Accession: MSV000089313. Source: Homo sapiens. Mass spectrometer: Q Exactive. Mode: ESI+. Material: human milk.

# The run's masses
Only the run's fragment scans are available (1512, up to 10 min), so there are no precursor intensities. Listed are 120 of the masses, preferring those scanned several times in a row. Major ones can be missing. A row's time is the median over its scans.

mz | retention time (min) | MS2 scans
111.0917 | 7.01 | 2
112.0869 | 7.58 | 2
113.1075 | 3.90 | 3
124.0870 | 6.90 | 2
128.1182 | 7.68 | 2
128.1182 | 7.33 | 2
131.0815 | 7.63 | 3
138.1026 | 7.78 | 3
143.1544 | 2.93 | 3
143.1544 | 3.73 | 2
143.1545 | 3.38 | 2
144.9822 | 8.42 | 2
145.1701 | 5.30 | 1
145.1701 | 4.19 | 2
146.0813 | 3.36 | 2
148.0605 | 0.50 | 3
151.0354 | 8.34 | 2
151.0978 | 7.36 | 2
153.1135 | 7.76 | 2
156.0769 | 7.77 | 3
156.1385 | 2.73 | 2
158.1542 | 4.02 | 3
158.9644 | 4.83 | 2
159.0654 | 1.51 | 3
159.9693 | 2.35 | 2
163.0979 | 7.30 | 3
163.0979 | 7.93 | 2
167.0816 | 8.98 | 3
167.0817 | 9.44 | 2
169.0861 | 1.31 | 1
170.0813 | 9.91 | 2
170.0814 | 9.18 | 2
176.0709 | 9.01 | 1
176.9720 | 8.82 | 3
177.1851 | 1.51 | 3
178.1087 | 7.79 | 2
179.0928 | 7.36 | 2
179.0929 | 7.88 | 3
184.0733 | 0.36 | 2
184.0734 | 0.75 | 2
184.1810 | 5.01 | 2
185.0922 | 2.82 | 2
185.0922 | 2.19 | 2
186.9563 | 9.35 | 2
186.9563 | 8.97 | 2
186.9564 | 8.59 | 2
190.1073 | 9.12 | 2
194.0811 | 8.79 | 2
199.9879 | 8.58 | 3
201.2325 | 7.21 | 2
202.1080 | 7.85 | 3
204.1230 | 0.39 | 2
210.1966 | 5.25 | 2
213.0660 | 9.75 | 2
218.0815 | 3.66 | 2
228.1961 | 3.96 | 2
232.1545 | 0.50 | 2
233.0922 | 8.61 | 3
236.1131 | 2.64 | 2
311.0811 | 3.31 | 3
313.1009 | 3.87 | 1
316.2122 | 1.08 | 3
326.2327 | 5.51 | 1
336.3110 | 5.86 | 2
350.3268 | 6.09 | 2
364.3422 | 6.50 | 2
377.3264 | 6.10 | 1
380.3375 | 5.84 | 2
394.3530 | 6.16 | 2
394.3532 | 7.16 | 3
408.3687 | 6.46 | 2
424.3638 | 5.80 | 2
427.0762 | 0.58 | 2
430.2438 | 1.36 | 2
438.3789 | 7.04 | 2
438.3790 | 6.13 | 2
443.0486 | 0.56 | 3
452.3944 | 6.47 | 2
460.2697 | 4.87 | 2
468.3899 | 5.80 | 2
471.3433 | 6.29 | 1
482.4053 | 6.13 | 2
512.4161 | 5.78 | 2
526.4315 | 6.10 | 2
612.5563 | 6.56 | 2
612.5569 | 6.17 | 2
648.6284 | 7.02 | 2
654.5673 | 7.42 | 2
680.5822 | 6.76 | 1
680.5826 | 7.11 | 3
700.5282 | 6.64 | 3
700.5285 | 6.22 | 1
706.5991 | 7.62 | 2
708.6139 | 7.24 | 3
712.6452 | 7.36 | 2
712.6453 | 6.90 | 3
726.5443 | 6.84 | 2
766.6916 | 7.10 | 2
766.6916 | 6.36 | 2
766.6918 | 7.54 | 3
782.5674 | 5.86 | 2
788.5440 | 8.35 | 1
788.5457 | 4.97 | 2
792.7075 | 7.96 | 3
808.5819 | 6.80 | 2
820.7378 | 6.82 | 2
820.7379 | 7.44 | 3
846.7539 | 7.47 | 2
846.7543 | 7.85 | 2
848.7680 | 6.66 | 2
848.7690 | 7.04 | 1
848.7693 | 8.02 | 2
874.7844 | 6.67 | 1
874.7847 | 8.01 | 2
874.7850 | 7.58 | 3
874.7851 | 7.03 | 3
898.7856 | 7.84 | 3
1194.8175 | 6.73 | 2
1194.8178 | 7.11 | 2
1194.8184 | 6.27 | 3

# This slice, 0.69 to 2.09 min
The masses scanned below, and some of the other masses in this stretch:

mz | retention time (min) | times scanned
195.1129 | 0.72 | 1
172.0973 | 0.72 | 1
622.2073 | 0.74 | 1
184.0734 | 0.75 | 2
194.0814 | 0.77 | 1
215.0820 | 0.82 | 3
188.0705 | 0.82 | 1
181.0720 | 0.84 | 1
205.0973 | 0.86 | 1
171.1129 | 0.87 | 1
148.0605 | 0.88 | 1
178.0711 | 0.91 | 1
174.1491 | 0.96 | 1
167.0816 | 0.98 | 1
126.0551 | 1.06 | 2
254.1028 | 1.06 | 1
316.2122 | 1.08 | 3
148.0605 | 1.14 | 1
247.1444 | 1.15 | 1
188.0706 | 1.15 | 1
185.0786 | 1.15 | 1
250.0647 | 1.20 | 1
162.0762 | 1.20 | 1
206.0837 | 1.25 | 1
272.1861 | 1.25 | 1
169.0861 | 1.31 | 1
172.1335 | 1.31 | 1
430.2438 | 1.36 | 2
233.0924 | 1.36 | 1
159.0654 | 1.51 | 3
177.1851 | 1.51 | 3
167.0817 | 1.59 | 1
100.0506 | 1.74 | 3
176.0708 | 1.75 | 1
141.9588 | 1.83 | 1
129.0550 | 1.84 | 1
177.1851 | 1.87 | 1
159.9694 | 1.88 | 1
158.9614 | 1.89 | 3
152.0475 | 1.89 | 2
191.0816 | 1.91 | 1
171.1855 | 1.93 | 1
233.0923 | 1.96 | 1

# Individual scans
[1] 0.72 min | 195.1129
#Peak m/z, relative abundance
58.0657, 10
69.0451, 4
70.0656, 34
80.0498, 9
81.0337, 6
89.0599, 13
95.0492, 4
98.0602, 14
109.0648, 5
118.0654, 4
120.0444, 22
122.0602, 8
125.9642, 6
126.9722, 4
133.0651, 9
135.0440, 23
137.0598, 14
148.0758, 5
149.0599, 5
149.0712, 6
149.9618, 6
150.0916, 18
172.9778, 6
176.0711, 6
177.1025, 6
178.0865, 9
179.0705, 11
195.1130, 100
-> Ion formula C10H15N2O2+; adduct and structure open.
Annotated peaks: 58.0657 C3H8N+ loss of C7H7NO2; 69.0451 C3H5N2+ loss of C7H10O2; 70.0656 C4H8N+ loss of C6H7NO2; 80.0498 C5H6N+ loss of C5H9NO2; 81.0337 C5H5O+ loss of C5H10N2O; 95.0492 C6H7O+ loss of C4H8N2O; 98.0602 C5H8NO+ loss of C5H7NO; 109.0648 C7H9O+ loss of C3H6N2O; 118.0654 C8H8N+ loss of C2H7NO2; 120.0444 C7H6NO+ loss of C3H9NO; 122.0602 C7H8NO+ loss of C3H7NO; 133.0651 C9H9O+ loss of CH6N2O; 135.0440 C8H7O2+ loss of C2H8N2; 137.0598 C8H9O2+ loss of C2H6N2; 148.0758 C9H10NO+ loss of CH5NO; 149.0599 C9H9O2+ loss of CH6N2; 149.0712 C8H9N2O+ loss of C2H6O; 150.0916 C9H12NO+ loss of CH3NO; 177.1025 C10H13N2O+ loss of H2O; 178.0865 C10H12NO2+ loss of NH3; 195.1130 C10H15N2O2+ precursor

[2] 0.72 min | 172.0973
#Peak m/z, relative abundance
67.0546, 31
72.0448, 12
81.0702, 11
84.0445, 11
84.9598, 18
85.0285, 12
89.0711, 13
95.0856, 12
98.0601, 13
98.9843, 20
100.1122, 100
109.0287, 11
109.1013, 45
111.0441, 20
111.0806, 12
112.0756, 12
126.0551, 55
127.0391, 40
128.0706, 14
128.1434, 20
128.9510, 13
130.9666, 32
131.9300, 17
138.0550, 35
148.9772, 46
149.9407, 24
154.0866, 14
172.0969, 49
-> Ion formula C8H14NO3+; adduct and structure open.
Annotated peaks: 67.0546 C5H7+ loss of C3H7NO3; 72.0448 C3H6NO+ loss of C5H8O2; 81.0702 C6H9+ loss of C2H5NO3; 84.0445 C4H6NO+ loss of C4H8O2; 85.0285 C4H5O2+ loss of C4H9NO; 95.0856 C7H11+ loss of CH3NO3; 98.0601 C5H8NO+ loss of C3H6O2; 100.1122 C6H14N+ loss of C2O3; 109.0287 C6H5O2+; 111.0441 C6H7O2+ loss of C2H7NO; 111.0806 C7H11O+ loss of CH3NO2; 112.0756 C6H10NO+ loss of C2H4O2; 126.0551 C6H8NO2+ loss of C2H6O; 127.0391 C6H7O3+ loss of C2H7N; 128.0706 C6H10NO2+ loss of C2H4O; 138.0550 C7H8NO2+; 154.0866 C8H12NO2+ loss of H2O; 172.0969 C8H14NO3+ precursor

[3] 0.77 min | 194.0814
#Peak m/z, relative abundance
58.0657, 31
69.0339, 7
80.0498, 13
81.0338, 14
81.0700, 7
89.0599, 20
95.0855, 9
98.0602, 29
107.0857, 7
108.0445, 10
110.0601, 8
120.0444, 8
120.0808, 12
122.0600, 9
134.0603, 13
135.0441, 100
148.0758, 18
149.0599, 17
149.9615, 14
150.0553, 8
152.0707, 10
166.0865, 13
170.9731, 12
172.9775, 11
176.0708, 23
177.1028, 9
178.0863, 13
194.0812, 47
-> Ion formula C10H12NO3+; adduct and structure open.
Annotated peaks: 58.0657 C3H8N+ loss of C7H4O3; 69.0339 C4H5O+ loss of C6H7NO2; 80.0498 C5H6N+ loss of C5H6O3; 81.0338 C5H5O+ loss of C5H7NO2; 81.0700 C6H9+ loss of C4H3NO3; 89.0599 C4H9O2+ loss of C6H3NO; 95.0855 C7H11+ loss of C3HNO3; 98.0602 C5H8NO+ loss of C5H4O2; 107.0857 C8H11+ loss of C2HNO3; 108.0445 C6H6NO+ loss of C4H6O2; 110.0601 C6H8NO+ loss of C4H4O2; 120.0444 C7H6NO+ loss of C3H6O2; 120.0808 C8H10N+ loss of C2H2O3; 122.0600 C7H8NO+ loss of C3H4O2; 134.0603 C8H8NO+ loss of C2H4O2; 135.0441 C8H7O2+ loss of C2H5NO; 148.0758 C9H10NO+ loss of CH2O2; 149.0599 C9H9O2+ loss of CH3NO; 150.0553 C8H8NO2+ loss of C2H4O; 152.0707 C8H10NO2+ loss of C2H2O; 166.0865 C9H12NO2+ loss of CO; 176.0708 C10H10NO2+ loss of H2O; 194.0812 C10H12NO3+ precursor

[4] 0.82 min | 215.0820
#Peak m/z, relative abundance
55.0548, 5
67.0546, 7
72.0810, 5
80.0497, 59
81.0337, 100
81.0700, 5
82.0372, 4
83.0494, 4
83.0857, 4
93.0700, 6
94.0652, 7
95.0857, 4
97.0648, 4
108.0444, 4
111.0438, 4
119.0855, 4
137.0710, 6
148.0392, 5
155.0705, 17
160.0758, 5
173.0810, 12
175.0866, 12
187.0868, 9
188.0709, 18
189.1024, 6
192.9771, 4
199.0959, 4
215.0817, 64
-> Ion formula C12H11N2O2+; adduct and structure open.
Annotated peaks: 55.0548 C4H7+ loss of C8H4N2O2; 67.0546 C5H7+ loss of C7H4N2O2; 80.0497 C5H6N+ loss of C7H5NO2; 81.0337 C5H5O+ loss of C7H6N2O; 94.0652 C6H8N+ loss of C6H3NO2; 111.0438 C6H7O2+ loss of C6H4N2; 148.0392 C8H6NO2+ loss of C4H5N; 160.0758 C10H10NO+ loss of C2HNO; 187.0868 C11H11N2O+ loss of CO; 188.0709 C11H10NO2+ loss of HCN; 215.0817 C12H11N2O2+ precursor

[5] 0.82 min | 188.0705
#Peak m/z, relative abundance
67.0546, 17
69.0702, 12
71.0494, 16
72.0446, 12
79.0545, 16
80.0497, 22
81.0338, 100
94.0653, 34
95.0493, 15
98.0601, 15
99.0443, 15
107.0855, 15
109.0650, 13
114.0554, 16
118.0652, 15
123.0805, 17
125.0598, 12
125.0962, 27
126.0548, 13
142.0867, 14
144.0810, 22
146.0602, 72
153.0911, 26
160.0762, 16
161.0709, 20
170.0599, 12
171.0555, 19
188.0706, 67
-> Ion formula probably C11H10NO2+.
Annotated peaks: 67.0546 C5H7+ loss of C6H3NO2; 72.0446 C3H6NO+ loss of C8H4O; 79.0545 C6H7+ loss of C5H3NO2; 80.0497 C5H6N+ loss of C6H4O2; 81.0338 C5H5O+ loss of C6H5NO; 95.0493 C6H7O+ loss of C5H3NO; 99.0443 C5H7O2+ loss of C6H3N; 118.0652 C8H8N+ loss of C3H2O2; 144.0810 C10H10N+ loss of CO2; 146.0602 C9H8NO+ loss of C2H2O; 160.0762 C10H10NO+ loss of CO; 170.0599 C11H8NO+ loss of H2O; 188.0706 C11H10NO2+ precursor

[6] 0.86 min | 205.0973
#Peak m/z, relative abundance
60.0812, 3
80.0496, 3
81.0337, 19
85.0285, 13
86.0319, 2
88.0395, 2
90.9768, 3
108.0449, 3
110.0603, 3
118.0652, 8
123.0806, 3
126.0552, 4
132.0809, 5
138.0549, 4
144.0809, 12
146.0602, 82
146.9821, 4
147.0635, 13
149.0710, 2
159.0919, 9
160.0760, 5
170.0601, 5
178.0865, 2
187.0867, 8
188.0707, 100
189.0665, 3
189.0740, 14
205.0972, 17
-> Tentative: Tryptophan (C11H12N2O2, [M+H]+), NC(Cc1c[nH]c2ccccc12)C(=O)O, or a close isomer. Ambiguous: O=C(O)CNCc1c[nH]c2ccccc12 fits too.
Annotated peaks: 118.0652 C8H8N+ loss of C3H5NO2; 132.0809 C9H10N+ loss of C2H3NO2; 144.0809 C10H10N+ loss of CH3NO2; 146.0602 C9H8NO+ loss of C2H5NO; 159.0919 C10H11N2+ loss of CH2O2; 160.0760 C10H10NO+ loss of CH3NO; 170.0601 C11H8NO+ loss of H2O + NH3; 188.0707 C11H10NO2+ loss of NH3; 205.0972 C11H13N2O2+ precursor

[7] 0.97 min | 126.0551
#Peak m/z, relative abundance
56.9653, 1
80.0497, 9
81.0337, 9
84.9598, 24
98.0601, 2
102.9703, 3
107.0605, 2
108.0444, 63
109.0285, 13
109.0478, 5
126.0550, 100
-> Likely formula C6H7NO2 ([M+H]+, ion C6H8NO2+).
Annotated peaks: 80.0497 C5H6N+ loss of CH2O2; 81.0337 C5H5O+ loss of CH3NO; 108.0444 C6H6NO+ loss of H2O; 109.0285 C6H5O2+ loss of NH3; 126.0550 C6H8NO2+ precursor
Structure candidates for C6H7NO2 [M+H]+, most likely first: 4-aminobenzene-1,3-diol, Nc1ccc(O)cc1O: 6%; 4-Aminocatechol, Nc1ccc(O)c(O)c1: 6%; 3-aminobenzene-1,2-diol, Nc1cccc(O)c1O: 6%; 2-aminobenzene-1,3-diol, Nc1c(O)cccc1O: 5%; aminohydroquinone, Nc1cc(O)ccc1O: 4%; other: 73%

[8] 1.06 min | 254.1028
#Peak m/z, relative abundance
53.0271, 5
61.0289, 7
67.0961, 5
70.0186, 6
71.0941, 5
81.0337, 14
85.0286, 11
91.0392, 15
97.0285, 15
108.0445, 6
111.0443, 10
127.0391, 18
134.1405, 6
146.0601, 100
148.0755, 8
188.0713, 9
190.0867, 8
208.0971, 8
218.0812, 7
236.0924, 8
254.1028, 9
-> Ion formula C12H16NO5+; adduct and structure open.
Annotated peaks: 61.0289 C2H5O2+ loss of C10H11NO3; 81.0337 C5H5O+ loss of C7H11NO4; 85.0286 C4H5O2+ loss of C8H11NO3; 91.0392 C3H7O3+ loss of C9H9NO2; 97.0285 C5H5O2+ loss of C7H11NO3; 108.0445 C6H6NO+ loss of C6H10O4; 111.0443 C6H7O2+ loss of C6H9NO3; 127.0391 C6H7O3+ loss of C6H9NO2; 146.0601 C9H8NO+ loss of C3H8O4; 148.0755 C9H10NO+ loss of C3H6O4; 188.0713 C11H10NO2+; 190.0867 C11H12NO2+ loss of CH2O2 + H2O; 208.0971 C11H14NO3+ loss of CH2O2; 218.0812 C12H12NO3+ loss of 2 H2O; 236.0924 C12H14NO4+ loss of H2O; 254.1028 C12H16NO5+ precursor
Structure candidates for C12H17NO6 [M+H-H2O]+, most likely first: P-aminophenyl-alpha-galactopyranoside, Nc1ccc(OC2OC(CO)C(O)C(O)C2O)cc1: 7%; 2-(4-hydroxyanilino)-6-(hydroxymethyl)oxane-3,4,5-triol, OCC1OC(Nc2ccc(O)cc2)C(O)C(O)C1O: 5%; other: 88%

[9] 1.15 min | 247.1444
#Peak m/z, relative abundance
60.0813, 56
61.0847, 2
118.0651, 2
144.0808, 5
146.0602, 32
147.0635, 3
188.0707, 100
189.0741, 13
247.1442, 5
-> Hypaphorine, C14H18N2O2, [M+H]+, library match (level 2). SMILES C[N+](C)(C)C(Cc1c[nH]c2ccccc12)C(=O)[O-] Stereochemistry is not determined.
Annotated peaks: 60.0813 C3H10N+ protonated trimethylamine; 118.0651 C8H8N+ (*c1c[nH]c2ccccc12); 144.0808 C10H10N+ loss of C4H9NO2; 146.0602 C9H8NO+ loss of C5H11NO; 188.0707 C11H10NO2+ loss of C3H9N; 247.1442 C14H19N2O2+ precursor

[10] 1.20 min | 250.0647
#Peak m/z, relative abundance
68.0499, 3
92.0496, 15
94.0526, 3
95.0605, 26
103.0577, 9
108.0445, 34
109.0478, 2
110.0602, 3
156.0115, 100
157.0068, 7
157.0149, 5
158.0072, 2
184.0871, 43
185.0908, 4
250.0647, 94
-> C11H11N3O2S, seen as [M+H]+. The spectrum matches Sulfapyridine, Nc1ccc(S(=O)(=O)Nc2ccccn2)cc1 (MSI level 2). Regioisomers cannot be ruled out by MS2.
Annotated peaks: 92.0496 C6H6N+ (*c1ccc(N)cc1); 95.0605 C5H7N2+ (*Nc1ccccn1); 108.0445 C6H6NO+ loss of C5H6N2OS; 156.0115 C6H6NO2S+ (*S(=O)(=O)c1ccc(N)cc1); 157.0068 C5H5N2O2S+ (*S(=O)(=O)Nc1ccccn1); 184.0871 C11H10N3+ loss of H2O2S; 250.0647 C11H12N3O2S+ precursor

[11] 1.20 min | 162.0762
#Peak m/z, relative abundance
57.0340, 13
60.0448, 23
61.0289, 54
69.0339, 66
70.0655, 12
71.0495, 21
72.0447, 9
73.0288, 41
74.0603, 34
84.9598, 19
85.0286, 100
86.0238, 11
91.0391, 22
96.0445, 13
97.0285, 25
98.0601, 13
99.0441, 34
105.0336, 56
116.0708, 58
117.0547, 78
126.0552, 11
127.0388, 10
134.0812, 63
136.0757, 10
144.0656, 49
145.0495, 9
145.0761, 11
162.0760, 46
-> Ion formula C6H12NO4+; adduct and structure open.
Annotated peaks: 57.0340 C3H5O+ loss of C3H7NO3; 60.0448 C2H6NO+ loss of C4H6O3; 61.0289 C2H5O2+ loss of C4H7NO2; 69.0339 C4H5O+ loss of C2H7NO3; 70.0655 C4H8N+ loss of C2H4O4; 71.0495 C4H7O+ loss of C2H5NO3; 72.0447 C3H6NO+ loss of C3H6O3; 73.0288 C3H5O2+ loss of C3H7NO2; 74.0603 C3H8NO+ loss of C3H4O3; 85.0286 C4H5O2+ loss of C2H7NO2; 86.0238 C3H4NO2+ loss of C3H8O2; 91.0391 C3H7O3+ loss of C3H5NO; 96.0445 C5H6NO+; 97.0285 C5H5O2+; 98.0601 C5H8NO+ loss of CH2O2 + H2O; 99.0441 C5H7O2+ loss of CH5NO2; 116.0708 C5H10NO2+ loss of CH2O2; 117.0547 C5H9O3+ loss of CH3NO; 126.0552 C6H8NO2+ loss of 2 H2O; 127.0388 C6H7O3+ loss of H2O + NH3; 134.0812 C5H12NO3+ loss of CO; 144.0656 C6H10NO3+ loss of H2O; 145.0495 C6H9O4+ loss of NH3; 162.0760 C6H12NO4+ precursor

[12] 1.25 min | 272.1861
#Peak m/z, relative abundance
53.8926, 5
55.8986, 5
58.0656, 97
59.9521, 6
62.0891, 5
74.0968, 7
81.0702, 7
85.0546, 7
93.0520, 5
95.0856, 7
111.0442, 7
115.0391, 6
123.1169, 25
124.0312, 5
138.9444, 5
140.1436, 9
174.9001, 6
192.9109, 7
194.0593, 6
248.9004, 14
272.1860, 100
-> Likely formula C14H25NO4 ([M+H]+, ion C14H26NO4+).
Annotated peaks: 58.0656 C3H8N+; 74.0968 C4H12N+ loss of C10H14O4; 81.0702 C6H9+ loss of C8H17NO4; 95.0856 C7H11+ loss of C7H15NO4; 111.0442 C6H7O2+ loss of C8H19NO2; 115.0391 C5H7O3+ loss of C9H19NO; 123.1169 C9H15+ loss of C5H11NO4; 140.1436 C9H18N+ loss of C5H8O4; 272.1860 C14H26NO4+ precursor
Structure candidates for C14H25NO4 [M+H]+, most likely first: CC1(C)CC(OC(=O)CCCC(=O)O)CC(C)(C)N1: 44%; COC(=O)CCC(=O)OC1CC(C)(C)NC(C)(C)C1: 12%; CC(CC(=O)OC1CC(C)(C)NC(C)(C)C1)C(=O)O: 10%; other: 34%

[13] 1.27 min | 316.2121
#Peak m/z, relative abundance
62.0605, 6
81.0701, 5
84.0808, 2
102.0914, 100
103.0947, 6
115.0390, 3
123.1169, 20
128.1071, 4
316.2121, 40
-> Likely formula C16H29NO5 ([M+H]+, ion C16H30NO5+). Class: Fatty Acyls.
Annotated peaks: 62.0605 C2H8NO+; 81.0701 C6H9+; 102.0914 C5H12NO+; 123.1169 C9H15+ loss of C7H15NO5; 316.2121 C16H30NO5+ precursor
Structure candidates for C16H29NO5 [M+H]+, most likely first: COC(=O)CCC(=O)OCCN1C(C)(C)CC(O)CC1(C)C: 11%; CC1(C)CC(OC(=O)CCCC(=O)O)CC(C)(C)N1CCO (in silico): 3%; COC(=O)CCC(=O)OC1CC(C)(C)N(CCO)C(C)(C)C1 (in silico): 3%; other: 83%

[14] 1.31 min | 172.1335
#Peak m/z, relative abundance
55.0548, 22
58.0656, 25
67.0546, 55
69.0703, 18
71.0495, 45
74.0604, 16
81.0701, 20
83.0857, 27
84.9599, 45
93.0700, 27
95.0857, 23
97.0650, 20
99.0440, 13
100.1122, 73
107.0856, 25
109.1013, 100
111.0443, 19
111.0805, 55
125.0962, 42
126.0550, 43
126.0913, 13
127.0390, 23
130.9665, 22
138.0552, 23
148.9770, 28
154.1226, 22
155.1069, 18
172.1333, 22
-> Ion formula C9H18NO2+; adduct and structure open.
Annotated peaks: 55.0548 C4H7+ loss of C5H11NO2; 67.0546 C5H7+ loss of C4H11NO2; 69.0703 C5H9+ loss of C4H9NO2; 71.0495 C4H7O+ loss of C5H11NO; 81.0701 C6H9+ loss of C3H9NO2; 83.0857 C6H11+ loss of C3H7NO2; 93.0700 C7H9+; 95.0857 C7H11+ loss of C2H7NO2; 97.0650 C6H9O+ loss of C3H9NO; 99.0440 C5H7O2+ loss of C4H11N; 107.0856 C8H11+; 109.1013 C8H13+ loss of CH5NO2; 111.0805 C7H11O+ loss of C2H7NO; 125.0962 C8H13O+ loss of CH5NO; 154.1226 C9H16NO+ loss of H2O; 155.1069 C9H15O2+ loss of NH3; 172.1333 C9H18NO2+ precursor

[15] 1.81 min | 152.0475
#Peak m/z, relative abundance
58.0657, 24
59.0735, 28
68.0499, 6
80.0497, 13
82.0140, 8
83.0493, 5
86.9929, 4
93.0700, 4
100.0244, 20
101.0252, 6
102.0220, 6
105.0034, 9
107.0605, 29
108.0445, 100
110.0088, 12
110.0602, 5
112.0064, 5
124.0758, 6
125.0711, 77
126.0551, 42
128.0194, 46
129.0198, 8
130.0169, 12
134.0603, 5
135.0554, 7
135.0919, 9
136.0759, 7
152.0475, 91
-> By mass alone: 108.0445 C6H6NO+, 80.0497 C5H6N+, 68.0499 C4H6N+.

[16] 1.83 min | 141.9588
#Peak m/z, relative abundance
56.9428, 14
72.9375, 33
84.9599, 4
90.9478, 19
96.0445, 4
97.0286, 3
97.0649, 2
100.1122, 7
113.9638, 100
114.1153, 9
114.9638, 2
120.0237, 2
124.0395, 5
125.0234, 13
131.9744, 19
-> Reads as inorganic or metal-containing ion.

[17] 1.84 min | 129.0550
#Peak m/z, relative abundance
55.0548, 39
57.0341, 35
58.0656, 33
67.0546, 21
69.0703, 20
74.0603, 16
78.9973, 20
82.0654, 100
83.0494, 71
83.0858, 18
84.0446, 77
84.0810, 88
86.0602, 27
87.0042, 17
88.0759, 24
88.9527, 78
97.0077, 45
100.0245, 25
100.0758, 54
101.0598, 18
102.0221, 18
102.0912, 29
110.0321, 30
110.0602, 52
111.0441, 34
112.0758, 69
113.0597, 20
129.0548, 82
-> Precursor loses H2O to 111.0441, CO to 101.0598, CH2O2 to 83.0494, C2H2O3 to 55.0548. By mass alone: 113.0597 C6H9O2+, 111.0441 C6H7O2+, 101.0598 C5H9O2+, 84.0446 C4H6NO+, 83.0494 C5H7O+, 69.0703 C5H9+, 67.0546 C5H7+, 55.0548 C4H7+.

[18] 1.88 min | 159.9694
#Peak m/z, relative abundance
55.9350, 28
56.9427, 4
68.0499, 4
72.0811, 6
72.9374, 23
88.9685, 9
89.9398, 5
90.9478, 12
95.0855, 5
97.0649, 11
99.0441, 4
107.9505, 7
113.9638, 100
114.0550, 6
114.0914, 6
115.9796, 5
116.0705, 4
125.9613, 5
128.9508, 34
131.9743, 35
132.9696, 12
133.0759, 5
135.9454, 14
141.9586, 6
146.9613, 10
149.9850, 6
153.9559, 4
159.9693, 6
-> Reads as inorganic or metal-containing ion.

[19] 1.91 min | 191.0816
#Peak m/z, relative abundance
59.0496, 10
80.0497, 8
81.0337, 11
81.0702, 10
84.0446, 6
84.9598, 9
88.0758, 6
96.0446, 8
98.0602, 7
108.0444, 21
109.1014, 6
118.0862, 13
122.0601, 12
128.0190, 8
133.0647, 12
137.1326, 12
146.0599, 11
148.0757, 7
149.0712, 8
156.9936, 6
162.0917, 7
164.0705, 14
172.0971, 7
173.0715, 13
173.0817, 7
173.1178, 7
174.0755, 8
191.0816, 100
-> Likely formula C10H10N2O2 ([M+H]+, ion C10H11N2O2+).
Annotated peaks: 59.0496 C3H7O+ loss of C7H4N2O; 80.0497 C5H6N+ loss of C5H5NO2; 81.0337 C5H5O+ loss of C5H6N2O; 81.0702 C6H9+ loss of C4H2N2O2; 84.0446 C4H6NO+ loss of C6H5NO; 96.0446 C5H6NO+ loss of C5H5NO; 98.0602 C5H8NO+ loss of C5H3NO; 108.0444 C6H6NO+ loss of C4H5NO; 122.0601 C7H8NO+ loss of C3H3NO; 133.0647 C9H9O+ loss of CH2N2O; 146.0599 C9H8NO+ loss of CH3NO; 148.0757 C9H10NO+ loss of HNCO; 149.0712 C8H9N2O+ loss of C2H2O; 164.0705 C9H10NO2+ loss of HCN; 173.0715 C10H9N2O+ loss of H2O; 191.0816 C10H11N2O2+ precursor
Structure candidates for C10H10N2O2 [M+H]+, most likely first: 2-(4-hydroxyphenyl)-5-methyl-1H-pyrazol-3-one, Cc1cc(=O)n(-c2ccc(O)cc2)[nH]1: 7%; CC(=O)Nc1ccc(O)cc1CC#N (in silico): 4%; other: 89%

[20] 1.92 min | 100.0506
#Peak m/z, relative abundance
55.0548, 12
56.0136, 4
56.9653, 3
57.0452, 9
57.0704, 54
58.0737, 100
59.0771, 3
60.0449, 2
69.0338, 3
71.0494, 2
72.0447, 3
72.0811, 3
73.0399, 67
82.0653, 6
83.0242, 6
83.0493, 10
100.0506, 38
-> Likely formula C3H5N3O ([M+H]+, ion C3H6N3O+). Much of the strong signal is not assigned to this ion.

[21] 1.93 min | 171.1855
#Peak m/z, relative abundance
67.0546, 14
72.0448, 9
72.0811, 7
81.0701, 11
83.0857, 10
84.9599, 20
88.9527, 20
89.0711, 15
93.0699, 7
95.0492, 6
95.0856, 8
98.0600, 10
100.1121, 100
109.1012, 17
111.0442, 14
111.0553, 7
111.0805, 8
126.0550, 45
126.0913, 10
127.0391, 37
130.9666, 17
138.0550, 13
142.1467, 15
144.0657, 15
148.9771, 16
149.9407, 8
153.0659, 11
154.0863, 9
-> Likely formula C10H22N2 ([M+H]+, ion C10H23N2+). Much of the strong signal is not assigned to this ion.

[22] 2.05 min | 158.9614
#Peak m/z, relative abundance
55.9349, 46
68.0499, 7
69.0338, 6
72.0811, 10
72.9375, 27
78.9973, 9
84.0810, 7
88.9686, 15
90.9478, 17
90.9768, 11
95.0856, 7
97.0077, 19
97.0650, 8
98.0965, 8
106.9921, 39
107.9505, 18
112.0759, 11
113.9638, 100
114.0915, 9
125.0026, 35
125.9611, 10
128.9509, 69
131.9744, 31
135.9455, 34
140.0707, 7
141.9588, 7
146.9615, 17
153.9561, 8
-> Reads as salt cluster ion.

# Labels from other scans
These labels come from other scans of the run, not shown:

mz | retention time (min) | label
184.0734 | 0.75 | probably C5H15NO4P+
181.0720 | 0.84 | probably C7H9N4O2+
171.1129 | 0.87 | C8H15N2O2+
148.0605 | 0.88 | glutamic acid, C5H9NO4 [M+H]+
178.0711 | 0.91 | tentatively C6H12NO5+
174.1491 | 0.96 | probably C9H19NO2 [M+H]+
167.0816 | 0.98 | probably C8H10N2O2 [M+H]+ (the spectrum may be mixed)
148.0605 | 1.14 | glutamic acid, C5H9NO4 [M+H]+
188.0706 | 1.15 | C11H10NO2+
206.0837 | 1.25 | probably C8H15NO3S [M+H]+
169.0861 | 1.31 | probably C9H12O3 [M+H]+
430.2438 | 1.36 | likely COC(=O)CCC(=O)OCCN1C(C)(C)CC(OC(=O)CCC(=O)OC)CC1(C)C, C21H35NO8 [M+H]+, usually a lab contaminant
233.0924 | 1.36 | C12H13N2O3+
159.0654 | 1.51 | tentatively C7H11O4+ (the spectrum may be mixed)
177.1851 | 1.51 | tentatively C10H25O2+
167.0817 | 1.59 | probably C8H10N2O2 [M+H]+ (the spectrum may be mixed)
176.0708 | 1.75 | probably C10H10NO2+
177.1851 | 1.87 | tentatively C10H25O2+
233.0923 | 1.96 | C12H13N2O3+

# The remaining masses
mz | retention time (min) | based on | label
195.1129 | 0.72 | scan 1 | C10H15N2O2+
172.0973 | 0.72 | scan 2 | C8H14NO3+
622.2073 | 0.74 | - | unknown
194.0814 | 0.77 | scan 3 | C10H12NO3+
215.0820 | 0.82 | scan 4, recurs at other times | C12H11N2O2+ (perhaps background, or a peak's tail)
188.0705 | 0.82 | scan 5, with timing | probably [M+H-NH3]+ of the molecule that gives 205.0973 (tentatively Tryptophan or an isomer)
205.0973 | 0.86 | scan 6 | tentatively Tryptophan or an isomer, C11H12N2O2 [M+H]+
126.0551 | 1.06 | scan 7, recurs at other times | probably C6H7NO2 [M+H]+ (perhaps background, or a peak's tail)
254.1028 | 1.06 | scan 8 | C12H16NO5+
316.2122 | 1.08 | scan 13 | probably C16H29NO5 [M+H]+
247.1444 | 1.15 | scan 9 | putatively Hypaphorine, C14H18N2O2 [M+H]+
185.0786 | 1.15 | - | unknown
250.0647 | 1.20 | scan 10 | putatively Sulfapyridine, C11H11N3O2S [M+H]+, often an added standard
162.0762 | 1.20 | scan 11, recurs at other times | C6H12NO4+ (perhaps background, or a peak's tail)
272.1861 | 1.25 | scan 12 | probably C14H25NO4 [M+H]+
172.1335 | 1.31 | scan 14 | C9H18NO2+
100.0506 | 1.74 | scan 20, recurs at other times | probably C3H5N3O [M+H]+ (the spectrum may be mixed) (perhaps background, or a peak's tail)
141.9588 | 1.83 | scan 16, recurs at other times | probably an inorganic or metal-containing ion (perhaps background, or a peak's tail)
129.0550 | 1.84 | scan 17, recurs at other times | unknown (perhaps background, or a peak's tail)
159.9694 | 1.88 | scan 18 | probably an inorganic or metal-containing ion
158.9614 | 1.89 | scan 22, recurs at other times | probably a salt cluster ion (perhaps background, or a peak's tail)
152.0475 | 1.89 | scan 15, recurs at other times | unknown (perhaps background, or a peak's tail)
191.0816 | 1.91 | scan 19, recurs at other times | probably C10H10N2O2 [M+H]+ (perhaps background, or a peak's tail)
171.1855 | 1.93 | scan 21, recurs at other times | probably C10H22N2 [M+H]+ (the spectrum may be mixed) (perhaps background, or a peak's tail)

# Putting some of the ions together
- At 0.86 min, 2 masses probably come from one molecule, tentatively Tryptophan or an isomer (C11H12N2O2): 205.0973 [M+H]+ and 188.0705 [M+H-NH3]+.